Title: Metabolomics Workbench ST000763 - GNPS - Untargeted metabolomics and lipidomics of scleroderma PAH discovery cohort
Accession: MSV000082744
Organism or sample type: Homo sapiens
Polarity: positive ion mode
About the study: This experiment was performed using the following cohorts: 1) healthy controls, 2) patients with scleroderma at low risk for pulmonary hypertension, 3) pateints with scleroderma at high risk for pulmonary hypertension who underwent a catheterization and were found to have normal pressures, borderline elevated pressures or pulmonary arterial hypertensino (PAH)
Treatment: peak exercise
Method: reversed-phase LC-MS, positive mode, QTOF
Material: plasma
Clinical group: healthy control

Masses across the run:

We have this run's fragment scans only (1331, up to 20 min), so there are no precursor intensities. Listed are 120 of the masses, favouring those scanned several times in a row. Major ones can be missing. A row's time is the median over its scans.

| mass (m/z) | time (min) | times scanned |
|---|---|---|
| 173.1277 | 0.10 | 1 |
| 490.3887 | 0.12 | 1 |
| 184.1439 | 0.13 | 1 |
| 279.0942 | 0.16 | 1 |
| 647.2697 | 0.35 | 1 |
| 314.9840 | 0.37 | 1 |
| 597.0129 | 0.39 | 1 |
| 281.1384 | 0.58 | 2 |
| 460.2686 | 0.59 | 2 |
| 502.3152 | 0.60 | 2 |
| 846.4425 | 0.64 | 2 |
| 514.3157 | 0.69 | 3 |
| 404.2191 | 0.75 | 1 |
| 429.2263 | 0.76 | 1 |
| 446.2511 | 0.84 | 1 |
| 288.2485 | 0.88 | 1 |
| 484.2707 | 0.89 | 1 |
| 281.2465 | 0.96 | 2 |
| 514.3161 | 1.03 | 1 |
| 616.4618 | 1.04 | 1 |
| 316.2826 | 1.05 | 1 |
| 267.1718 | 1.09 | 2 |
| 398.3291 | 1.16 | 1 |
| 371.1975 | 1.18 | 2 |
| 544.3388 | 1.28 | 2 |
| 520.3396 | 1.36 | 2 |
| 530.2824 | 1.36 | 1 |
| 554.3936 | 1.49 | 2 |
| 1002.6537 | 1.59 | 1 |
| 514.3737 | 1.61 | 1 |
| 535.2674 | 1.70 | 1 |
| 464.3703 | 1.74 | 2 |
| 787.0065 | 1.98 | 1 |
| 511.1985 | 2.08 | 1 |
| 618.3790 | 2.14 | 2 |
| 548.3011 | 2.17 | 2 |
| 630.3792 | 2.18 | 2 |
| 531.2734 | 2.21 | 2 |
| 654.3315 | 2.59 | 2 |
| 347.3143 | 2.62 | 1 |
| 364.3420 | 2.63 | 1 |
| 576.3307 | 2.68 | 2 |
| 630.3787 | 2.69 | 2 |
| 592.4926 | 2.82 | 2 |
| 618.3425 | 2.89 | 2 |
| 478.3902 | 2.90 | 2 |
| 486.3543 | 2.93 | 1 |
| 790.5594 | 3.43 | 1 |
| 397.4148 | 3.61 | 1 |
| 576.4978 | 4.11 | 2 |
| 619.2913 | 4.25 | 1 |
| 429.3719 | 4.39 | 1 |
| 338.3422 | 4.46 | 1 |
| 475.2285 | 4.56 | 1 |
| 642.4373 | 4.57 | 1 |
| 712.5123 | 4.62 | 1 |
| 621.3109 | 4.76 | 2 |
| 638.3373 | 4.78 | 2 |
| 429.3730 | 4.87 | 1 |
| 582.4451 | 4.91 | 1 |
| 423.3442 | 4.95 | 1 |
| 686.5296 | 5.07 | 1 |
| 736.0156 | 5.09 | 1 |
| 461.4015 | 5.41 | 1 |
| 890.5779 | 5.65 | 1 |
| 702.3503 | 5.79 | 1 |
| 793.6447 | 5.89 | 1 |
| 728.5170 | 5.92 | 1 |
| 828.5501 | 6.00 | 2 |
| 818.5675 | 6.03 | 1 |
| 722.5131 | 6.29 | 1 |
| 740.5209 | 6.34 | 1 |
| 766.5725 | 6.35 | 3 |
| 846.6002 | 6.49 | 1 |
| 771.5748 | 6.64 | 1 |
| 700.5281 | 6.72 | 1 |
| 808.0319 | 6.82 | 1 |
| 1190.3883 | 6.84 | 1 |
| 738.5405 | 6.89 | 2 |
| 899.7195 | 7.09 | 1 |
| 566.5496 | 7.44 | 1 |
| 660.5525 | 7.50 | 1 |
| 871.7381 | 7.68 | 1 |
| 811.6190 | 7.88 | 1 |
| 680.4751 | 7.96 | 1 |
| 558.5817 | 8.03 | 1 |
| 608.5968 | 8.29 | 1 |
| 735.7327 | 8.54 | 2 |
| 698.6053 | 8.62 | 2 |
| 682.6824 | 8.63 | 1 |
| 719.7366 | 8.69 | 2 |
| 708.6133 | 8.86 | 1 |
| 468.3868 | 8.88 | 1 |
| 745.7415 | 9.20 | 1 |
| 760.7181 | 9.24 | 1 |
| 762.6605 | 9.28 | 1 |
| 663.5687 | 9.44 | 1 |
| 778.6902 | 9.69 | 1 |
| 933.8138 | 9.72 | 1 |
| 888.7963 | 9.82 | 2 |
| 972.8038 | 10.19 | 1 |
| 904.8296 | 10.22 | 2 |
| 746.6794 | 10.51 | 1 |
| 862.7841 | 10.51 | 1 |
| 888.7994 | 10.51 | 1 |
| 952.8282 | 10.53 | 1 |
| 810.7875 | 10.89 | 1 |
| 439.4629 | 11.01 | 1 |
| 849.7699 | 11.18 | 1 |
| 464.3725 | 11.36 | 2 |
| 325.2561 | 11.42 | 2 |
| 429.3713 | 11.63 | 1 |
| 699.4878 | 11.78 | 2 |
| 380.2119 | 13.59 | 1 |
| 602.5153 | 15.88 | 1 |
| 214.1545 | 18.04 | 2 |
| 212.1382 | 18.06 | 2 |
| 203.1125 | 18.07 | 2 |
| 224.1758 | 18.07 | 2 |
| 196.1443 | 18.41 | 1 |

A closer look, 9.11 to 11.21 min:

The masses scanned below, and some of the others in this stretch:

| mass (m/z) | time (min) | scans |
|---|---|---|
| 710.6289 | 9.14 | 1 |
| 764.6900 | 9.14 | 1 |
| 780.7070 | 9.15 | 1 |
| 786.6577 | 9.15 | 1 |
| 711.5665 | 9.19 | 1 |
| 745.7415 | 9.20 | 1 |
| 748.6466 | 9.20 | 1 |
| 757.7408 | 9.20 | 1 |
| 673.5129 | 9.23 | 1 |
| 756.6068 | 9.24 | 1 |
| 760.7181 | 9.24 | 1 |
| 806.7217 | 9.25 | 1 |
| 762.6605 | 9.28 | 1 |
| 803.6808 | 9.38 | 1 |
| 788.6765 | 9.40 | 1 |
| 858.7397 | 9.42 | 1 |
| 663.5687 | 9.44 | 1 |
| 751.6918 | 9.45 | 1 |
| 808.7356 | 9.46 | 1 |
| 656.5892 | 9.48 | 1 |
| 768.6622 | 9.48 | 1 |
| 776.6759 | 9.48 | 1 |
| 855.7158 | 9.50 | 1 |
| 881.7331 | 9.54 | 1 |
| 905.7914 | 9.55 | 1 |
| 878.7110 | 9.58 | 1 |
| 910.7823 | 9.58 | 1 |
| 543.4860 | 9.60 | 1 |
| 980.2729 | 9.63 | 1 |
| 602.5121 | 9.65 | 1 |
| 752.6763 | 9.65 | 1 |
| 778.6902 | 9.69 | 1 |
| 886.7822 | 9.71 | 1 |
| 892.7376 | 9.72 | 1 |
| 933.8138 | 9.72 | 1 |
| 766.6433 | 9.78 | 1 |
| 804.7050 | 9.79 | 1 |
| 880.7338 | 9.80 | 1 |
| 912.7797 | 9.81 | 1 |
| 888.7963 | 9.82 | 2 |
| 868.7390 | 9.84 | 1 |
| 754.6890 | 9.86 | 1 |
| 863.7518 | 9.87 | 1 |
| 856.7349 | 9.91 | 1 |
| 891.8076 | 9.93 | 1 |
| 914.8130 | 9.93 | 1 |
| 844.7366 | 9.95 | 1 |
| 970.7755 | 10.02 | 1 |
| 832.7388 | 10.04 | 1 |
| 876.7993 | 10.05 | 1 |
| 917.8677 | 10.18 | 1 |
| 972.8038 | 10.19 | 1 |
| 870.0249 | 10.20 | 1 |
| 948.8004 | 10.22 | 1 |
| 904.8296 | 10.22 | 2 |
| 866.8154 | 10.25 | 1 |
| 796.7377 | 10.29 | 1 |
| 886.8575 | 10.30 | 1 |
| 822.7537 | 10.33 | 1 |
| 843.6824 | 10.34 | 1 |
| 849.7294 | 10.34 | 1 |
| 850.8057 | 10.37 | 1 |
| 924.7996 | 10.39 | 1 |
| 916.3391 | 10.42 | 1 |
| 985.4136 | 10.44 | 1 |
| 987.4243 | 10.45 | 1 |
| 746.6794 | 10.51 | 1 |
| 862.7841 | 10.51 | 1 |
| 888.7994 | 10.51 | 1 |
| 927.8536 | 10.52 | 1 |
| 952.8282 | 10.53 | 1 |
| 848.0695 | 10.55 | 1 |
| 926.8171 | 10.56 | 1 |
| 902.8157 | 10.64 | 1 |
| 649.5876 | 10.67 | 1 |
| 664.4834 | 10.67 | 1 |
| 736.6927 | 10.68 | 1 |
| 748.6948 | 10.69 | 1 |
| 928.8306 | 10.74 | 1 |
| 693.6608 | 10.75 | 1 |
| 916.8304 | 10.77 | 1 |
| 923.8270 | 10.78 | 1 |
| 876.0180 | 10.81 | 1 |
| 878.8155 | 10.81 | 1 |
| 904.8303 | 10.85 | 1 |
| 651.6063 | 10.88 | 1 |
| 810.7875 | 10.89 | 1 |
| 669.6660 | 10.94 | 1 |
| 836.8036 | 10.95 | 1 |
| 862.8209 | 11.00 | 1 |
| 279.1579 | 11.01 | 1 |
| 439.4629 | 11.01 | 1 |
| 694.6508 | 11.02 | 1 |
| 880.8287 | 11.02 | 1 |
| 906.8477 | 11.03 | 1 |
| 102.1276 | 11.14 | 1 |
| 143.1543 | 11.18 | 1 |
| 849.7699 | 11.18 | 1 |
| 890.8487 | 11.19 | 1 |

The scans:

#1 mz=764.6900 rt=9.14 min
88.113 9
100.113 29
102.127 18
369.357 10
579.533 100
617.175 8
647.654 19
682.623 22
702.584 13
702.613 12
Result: Low-mass fragments fit 102.127 C6H16N+, 100.113 C6H14N+.

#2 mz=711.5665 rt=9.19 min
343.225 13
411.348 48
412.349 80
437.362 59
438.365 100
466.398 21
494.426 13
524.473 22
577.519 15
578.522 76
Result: Tentative composition C47H76NaO3+. This ion alone may not settle the call.

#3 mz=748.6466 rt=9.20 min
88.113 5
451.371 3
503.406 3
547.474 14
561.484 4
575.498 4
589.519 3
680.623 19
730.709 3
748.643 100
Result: Tentative composition C46H86NO6+. This scan alone may not settle the call.
Annotated peaks: 748.643 C46H86NO6+ precursor; 680.623 C42H82NO5+ loss of C4H4O; 589.519 C38H69O4+; 547.474 C35H63O4+

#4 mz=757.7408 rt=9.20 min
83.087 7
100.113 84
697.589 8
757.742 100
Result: Low-mass fragments fit 100.113 C6H14N+. Formula candidates: C46H97N2O5+, score 0.10.

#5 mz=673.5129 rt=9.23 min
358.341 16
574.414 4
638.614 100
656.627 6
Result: Likely inorganic or metal-containing ion.

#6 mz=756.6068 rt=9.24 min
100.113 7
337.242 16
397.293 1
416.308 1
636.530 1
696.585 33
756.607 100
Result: Losses from the precursor: C2H4O2 to 696.585. Low-mass fragments fit 100.113 C6H14N+.

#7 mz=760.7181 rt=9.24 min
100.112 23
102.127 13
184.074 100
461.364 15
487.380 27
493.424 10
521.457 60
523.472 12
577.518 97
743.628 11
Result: Low-mass fragments fit 102.127 C6H16N+, 100.112 C6H14N+.

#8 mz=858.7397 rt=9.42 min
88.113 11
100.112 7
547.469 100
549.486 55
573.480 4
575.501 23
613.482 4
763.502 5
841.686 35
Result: Low-mass fragments fit 100.112 C6H14N+, 88.113 C5H14N+.

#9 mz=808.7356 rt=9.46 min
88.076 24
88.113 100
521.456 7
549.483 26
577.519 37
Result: The ion is C50H98NO6+. This scan alone may not settle the call.

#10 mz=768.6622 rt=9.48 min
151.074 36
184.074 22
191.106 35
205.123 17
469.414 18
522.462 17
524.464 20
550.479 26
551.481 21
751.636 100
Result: Tentative composition C53H86NO2+. This scan alone may not settle the call.

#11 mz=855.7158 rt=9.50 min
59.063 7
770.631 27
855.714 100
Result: Tentative composition C53H95N2O6+. This ion alone may not settle the call.
Annotated peaks: 855.714 C53H95N2O6+ precursor; 770.631 C48H84NO6+ loss of C5H11N

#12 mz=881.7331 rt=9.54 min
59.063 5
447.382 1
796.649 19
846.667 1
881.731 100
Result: Tentative composition C55H97N2O6+. This ion alone may not settle the call.

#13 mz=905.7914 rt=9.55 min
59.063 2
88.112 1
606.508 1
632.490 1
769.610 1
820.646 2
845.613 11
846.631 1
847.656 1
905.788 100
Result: Tentative composition C55H105N2O7+. This ion alone may not settle the call.

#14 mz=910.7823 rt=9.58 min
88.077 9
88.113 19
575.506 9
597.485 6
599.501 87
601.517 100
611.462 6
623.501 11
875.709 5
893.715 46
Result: Tentative composition C58H104NO6+. Likely class: Glycerolipids.
Annotated peaks: 623.501 C41H67O4+; 601.517 C39H69O4+; 599.501 C39H67O4+; 597.485 C39H65O4+; 575.506 C37H67O4+

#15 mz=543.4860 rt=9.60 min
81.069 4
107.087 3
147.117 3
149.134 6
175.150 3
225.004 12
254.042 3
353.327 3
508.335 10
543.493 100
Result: Low-mass fragments fit 147.117 C11H15+, 81.069 C6H9+.

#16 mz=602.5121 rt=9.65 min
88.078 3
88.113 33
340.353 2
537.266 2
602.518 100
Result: Tentative composition C38H68NO4+. This scan alone may not settle the call.

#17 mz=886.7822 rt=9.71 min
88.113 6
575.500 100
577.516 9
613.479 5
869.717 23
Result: The ion is C56H104NO6+. This scan alone may not settle the call.

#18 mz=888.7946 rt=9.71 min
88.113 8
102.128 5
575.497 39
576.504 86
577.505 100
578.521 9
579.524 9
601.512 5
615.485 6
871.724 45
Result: The ion is C56H104NO6+. The selected precursor is its M+2 isotope peak.

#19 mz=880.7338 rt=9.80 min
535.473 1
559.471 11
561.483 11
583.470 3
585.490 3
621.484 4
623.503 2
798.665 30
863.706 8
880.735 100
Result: Tentative composition C56H98NO6+.
Annotated peaks: 880.735 C56H98NO6+ precursor; 798.665 C50H88NO6+ loss of C6H10; 623.503 C41H67O4+; 621.484 C41H65O4+; 585.490 C38H65O4+; 583.470 C38H63O4+; 559.471 C36H63O4+; 535.473 C34H63O4+

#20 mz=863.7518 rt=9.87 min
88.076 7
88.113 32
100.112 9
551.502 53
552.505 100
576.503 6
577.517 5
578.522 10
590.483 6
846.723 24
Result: Low-mass fragments fit 100.112 C6H14N+, 88.076 C4H10NO+.

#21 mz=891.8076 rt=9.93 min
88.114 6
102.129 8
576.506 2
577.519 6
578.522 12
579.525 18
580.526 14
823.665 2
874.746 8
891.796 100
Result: Low-mass fragments fit 102.129 C6H16N+.

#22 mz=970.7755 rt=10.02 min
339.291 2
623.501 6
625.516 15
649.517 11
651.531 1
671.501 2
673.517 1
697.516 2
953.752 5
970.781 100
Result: Tentative composition C63H102NO6+. The selected precursor is its M+2 isotope peak.

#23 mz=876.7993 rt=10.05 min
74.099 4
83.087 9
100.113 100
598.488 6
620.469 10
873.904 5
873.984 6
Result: Tentative composition C55H106NO6+. This scan alone may not settle the call.

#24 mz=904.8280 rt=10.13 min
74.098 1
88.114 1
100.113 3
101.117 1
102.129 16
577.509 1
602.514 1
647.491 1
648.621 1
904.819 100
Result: Low-mass fragments fit 102.129 C6H16N+, 100.113 C6H14N+.

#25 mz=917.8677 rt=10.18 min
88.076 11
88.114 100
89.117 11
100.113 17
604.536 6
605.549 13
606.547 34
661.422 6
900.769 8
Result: Tentative composition C59H114NO5+. The selected precursor is its M+1 isotope peak.

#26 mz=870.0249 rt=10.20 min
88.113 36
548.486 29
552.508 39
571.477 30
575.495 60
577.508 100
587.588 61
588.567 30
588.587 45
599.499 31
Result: Low-mass fragments fit 88.113 C5H14N+.

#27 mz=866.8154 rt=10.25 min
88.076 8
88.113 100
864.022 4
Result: Tentative composition C54H108NO6+.

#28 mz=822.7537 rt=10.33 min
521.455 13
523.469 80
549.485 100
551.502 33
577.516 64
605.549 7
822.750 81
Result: Level 3: TG 48:1 | C51H96O6 | [M+NH4]+. Sum composition; the individual chains are not resolved.
Annotated peaks: 822.750 C51H100NO6+ precursor; 605.549 C39H73O4+; 577.516 C37H69O4+; 551.502 C35H67O4+; 549.485 C35H65O4+; 523.469 C33H63O4+; 521.455 C33H61O4+

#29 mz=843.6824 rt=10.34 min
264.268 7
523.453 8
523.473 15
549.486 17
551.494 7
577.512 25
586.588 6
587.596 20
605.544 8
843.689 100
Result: Elutes with scan 28, and the two masses fit one molecule, C51H96O6, as [M+NH4]+ there and [M+K]+ here. That would make the ion C51H96KO6+.

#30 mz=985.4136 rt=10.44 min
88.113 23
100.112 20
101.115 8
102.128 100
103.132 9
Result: Low-mass fragments fit 102.128 C6H16N+, 100.112 C6H14N+, 88.113 C5H14N+.

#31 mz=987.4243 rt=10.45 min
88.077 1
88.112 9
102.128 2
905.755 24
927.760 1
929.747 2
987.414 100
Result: Low-mass fragments fit 102.128 C6H16N+, 88.112 C5H14N+.

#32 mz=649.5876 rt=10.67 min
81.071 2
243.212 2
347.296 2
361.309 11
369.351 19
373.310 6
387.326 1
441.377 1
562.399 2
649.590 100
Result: Tentatively the lipid CE 18:2 (C45H76O2, [M+H]+).
Annotated peaks: 649.590 C45H77O2+ precursor; 387.326 C26H43O2+; 373.310 C25H41O2+; 369.351 C27H45+; 361.309 C24H41O2+; 347.296 C23H39O2+; 243.212 C18H27+; 81.071 C6H9+

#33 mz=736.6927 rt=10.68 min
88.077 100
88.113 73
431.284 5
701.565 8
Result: Tentative composition C50H90NO2+. This scan alone may not settle the call.

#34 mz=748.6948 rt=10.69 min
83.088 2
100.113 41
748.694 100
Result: Tentative composition C51H90NO2+.

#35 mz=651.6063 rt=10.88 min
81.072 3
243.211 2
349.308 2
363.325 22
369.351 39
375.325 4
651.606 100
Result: Tentatively the lipid CE 18:1 (C45H78O2, [M+H]+).
Annotated peaks: 651.606 C45H79O2+ precursor; 375.325 C25H43O2+; 369.351 C27H45+; 363.325 C24H43O2+; 349.308 C23H41O2+; 243.211 C18H27+

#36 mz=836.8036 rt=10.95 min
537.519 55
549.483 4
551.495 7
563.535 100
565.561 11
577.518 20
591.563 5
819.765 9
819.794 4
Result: The ion is C53H106NO5+. This scan alone may not settle the call.

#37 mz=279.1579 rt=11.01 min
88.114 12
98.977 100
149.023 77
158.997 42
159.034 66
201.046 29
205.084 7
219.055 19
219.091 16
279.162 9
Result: Likely calcium adduct ion: CaC10H27N2O4+.

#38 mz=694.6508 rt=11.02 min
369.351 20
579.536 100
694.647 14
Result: Tentative composition C47H84NO2+. Likely class: Steroids and steroid derivatives.
Annotated peaks: 694.647 C47H84NO2+ precursor; 579.536 C40H69NO+•; 369.351 C27H45+

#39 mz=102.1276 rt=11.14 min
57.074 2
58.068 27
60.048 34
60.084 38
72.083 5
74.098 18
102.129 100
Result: Tentative composition C6H16N+. Much of the strong signal is not assigned to this ion.

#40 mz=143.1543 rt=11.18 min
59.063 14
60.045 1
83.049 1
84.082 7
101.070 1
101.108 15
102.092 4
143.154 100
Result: Ion C8H19N2+, likely [M+H]+ of C8H18N2; structure open. Likely class: Organonitrogen compounds.
Chance of each structure for C8H18N2 [M+H]+: 0.06 N,N'-di(propan-2-yl)ethene-1,2-diamine, CC(C)NC=CNC(C)C; 0.06 N,N'-di(propan-2-yl)ethanimidamide, CC(=NC(C)C)NC(C)C; 0.88 not listed
Annotated peaks: 143.154 C8H19N2+ precursor; 101.108 C5H13N2+ loss of C3H6; 84.082 C5H10N+ loss of C3H9N

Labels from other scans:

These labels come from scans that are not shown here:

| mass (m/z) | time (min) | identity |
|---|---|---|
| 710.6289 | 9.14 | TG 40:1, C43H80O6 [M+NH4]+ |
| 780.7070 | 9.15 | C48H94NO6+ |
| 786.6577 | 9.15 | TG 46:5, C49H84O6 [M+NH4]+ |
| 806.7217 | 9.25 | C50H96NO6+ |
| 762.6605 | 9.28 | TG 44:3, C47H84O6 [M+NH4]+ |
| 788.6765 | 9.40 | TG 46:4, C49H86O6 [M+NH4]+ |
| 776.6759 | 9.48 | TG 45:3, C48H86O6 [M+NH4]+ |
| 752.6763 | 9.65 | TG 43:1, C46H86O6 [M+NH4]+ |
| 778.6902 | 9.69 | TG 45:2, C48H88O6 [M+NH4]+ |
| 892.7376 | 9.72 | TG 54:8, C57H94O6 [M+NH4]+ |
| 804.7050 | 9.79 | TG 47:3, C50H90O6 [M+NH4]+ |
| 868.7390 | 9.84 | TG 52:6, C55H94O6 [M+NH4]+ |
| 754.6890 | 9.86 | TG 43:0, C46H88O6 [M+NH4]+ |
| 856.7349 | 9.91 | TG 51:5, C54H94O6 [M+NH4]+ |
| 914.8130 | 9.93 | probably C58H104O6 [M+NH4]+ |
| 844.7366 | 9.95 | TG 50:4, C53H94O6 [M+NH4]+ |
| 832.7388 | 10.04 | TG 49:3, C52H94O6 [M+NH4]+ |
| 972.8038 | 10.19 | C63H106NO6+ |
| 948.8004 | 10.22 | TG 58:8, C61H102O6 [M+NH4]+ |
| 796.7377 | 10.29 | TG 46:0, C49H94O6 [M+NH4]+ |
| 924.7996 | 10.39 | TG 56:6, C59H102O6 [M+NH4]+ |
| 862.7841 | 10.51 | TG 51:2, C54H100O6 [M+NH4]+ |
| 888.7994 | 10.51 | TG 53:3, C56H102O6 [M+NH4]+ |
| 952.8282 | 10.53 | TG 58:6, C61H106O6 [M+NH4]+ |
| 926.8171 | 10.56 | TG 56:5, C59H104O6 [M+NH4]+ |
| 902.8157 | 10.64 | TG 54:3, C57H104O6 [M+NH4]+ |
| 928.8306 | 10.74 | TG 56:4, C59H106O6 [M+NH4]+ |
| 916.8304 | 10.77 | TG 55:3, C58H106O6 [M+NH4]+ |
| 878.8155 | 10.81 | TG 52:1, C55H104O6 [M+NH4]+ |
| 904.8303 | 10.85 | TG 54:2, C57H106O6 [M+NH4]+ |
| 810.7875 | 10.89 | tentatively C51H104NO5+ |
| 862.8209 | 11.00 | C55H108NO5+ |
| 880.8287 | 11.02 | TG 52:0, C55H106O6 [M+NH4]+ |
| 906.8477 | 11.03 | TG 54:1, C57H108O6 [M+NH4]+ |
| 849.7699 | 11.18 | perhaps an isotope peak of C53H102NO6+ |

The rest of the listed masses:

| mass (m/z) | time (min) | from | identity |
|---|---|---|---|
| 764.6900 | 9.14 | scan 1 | unknown |
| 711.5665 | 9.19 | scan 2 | tentatively C47H76NaO3+ |
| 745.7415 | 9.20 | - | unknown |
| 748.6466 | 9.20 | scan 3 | tentatively C46H86NO6+ |
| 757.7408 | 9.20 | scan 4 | unknown |
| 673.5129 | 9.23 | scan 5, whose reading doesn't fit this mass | unknown |
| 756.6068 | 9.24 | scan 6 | unknown |
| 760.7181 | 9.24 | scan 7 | unknown |
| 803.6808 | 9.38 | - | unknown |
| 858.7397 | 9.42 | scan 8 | unknown |
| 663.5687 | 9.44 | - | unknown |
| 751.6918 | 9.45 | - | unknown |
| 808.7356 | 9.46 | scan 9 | probably C50H98NO6+ |
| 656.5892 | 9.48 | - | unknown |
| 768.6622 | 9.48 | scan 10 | tentatively C53H86NO2+ |
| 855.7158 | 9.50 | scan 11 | tentatively C53H95N2O6+ |
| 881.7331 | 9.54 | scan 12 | tentatively C55H97N2O6+ |
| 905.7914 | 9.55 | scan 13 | tentatively C55H105N2O7+ |
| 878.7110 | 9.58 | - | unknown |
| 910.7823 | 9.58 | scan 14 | tentatively C58H104NO6+ |
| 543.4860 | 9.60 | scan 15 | unknown |
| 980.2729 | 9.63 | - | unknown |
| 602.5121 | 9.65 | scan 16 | tentatively C38H68NO4+ |
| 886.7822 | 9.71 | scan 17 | probably C56H104NO6+ |
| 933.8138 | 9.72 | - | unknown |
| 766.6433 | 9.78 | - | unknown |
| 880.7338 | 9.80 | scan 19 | tentatively C56H98NO6+ |
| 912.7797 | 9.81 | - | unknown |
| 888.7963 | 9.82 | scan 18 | perhaps an isotope peak of C56H104NO6+ |
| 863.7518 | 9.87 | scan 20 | unknown |
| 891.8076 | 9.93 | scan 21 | unknown |
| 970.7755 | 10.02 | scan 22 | perhaps an isotope peak of C63H102NO6+ |
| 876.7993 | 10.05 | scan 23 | tentatively C55H106NO6+ |
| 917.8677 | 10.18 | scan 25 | perhaps an isotope peak of C59H114NO5+ |
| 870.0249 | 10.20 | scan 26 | unknown |
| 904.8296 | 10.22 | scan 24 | unknown |
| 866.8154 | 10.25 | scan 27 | tentatively C54H108NO6+ |
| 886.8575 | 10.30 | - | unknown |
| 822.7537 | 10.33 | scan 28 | TG 48:1, C51H96O6 [M+NH4]+ |
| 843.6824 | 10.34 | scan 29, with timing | probably [M+K]+ of the molecule that gives 822.7537 (TG 48:1) |
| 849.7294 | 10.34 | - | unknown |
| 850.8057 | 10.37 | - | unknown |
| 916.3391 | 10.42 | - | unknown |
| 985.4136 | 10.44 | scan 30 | unknown |
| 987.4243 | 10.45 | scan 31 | unknown |
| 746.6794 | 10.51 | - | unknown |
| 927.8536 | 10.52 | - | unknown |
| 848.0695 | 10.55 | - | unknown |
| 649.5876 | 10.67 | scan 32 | tentatively CE 18:2, C45H76O2 [M+H]+ |
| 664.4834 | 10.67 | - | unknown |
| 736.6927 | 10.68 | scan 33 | tentatively C50H90NO2+ |
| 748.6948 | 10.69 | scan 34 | tentatively C51H90NO2+ |
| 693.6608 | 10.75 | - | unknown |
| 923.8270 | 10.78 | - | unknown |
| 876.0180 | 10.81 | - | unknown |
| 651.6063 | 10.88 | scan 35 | tentatively CE 18:1, C45H78O2 [M+H]+ |
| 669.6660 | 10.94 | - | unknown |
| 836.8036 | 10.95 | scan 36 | probably C53H106NO5+ |
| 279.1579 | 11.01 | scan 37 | probably a calcium adduct ion |
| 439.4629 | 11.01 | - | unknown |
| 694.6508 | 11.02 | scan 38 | tentatively C47H84NO2+ |
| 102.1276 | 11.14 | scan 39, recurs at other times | tentatively C6H16N+ (the spectrum may be mixed) (perhaps background, or a peak's tail) |
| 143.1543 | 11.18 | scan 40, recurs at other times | probably C8H18N2 [M+H]+ (perhaps background, or a peak's tail) |
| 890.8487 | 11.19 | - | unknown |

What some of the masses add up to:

- At 10.33 min, 2 masses probably come from one molecule, TG 48:1 (C51H96O6): 822.7537 [M+NH4]+ and 843.6824 [M+K]+.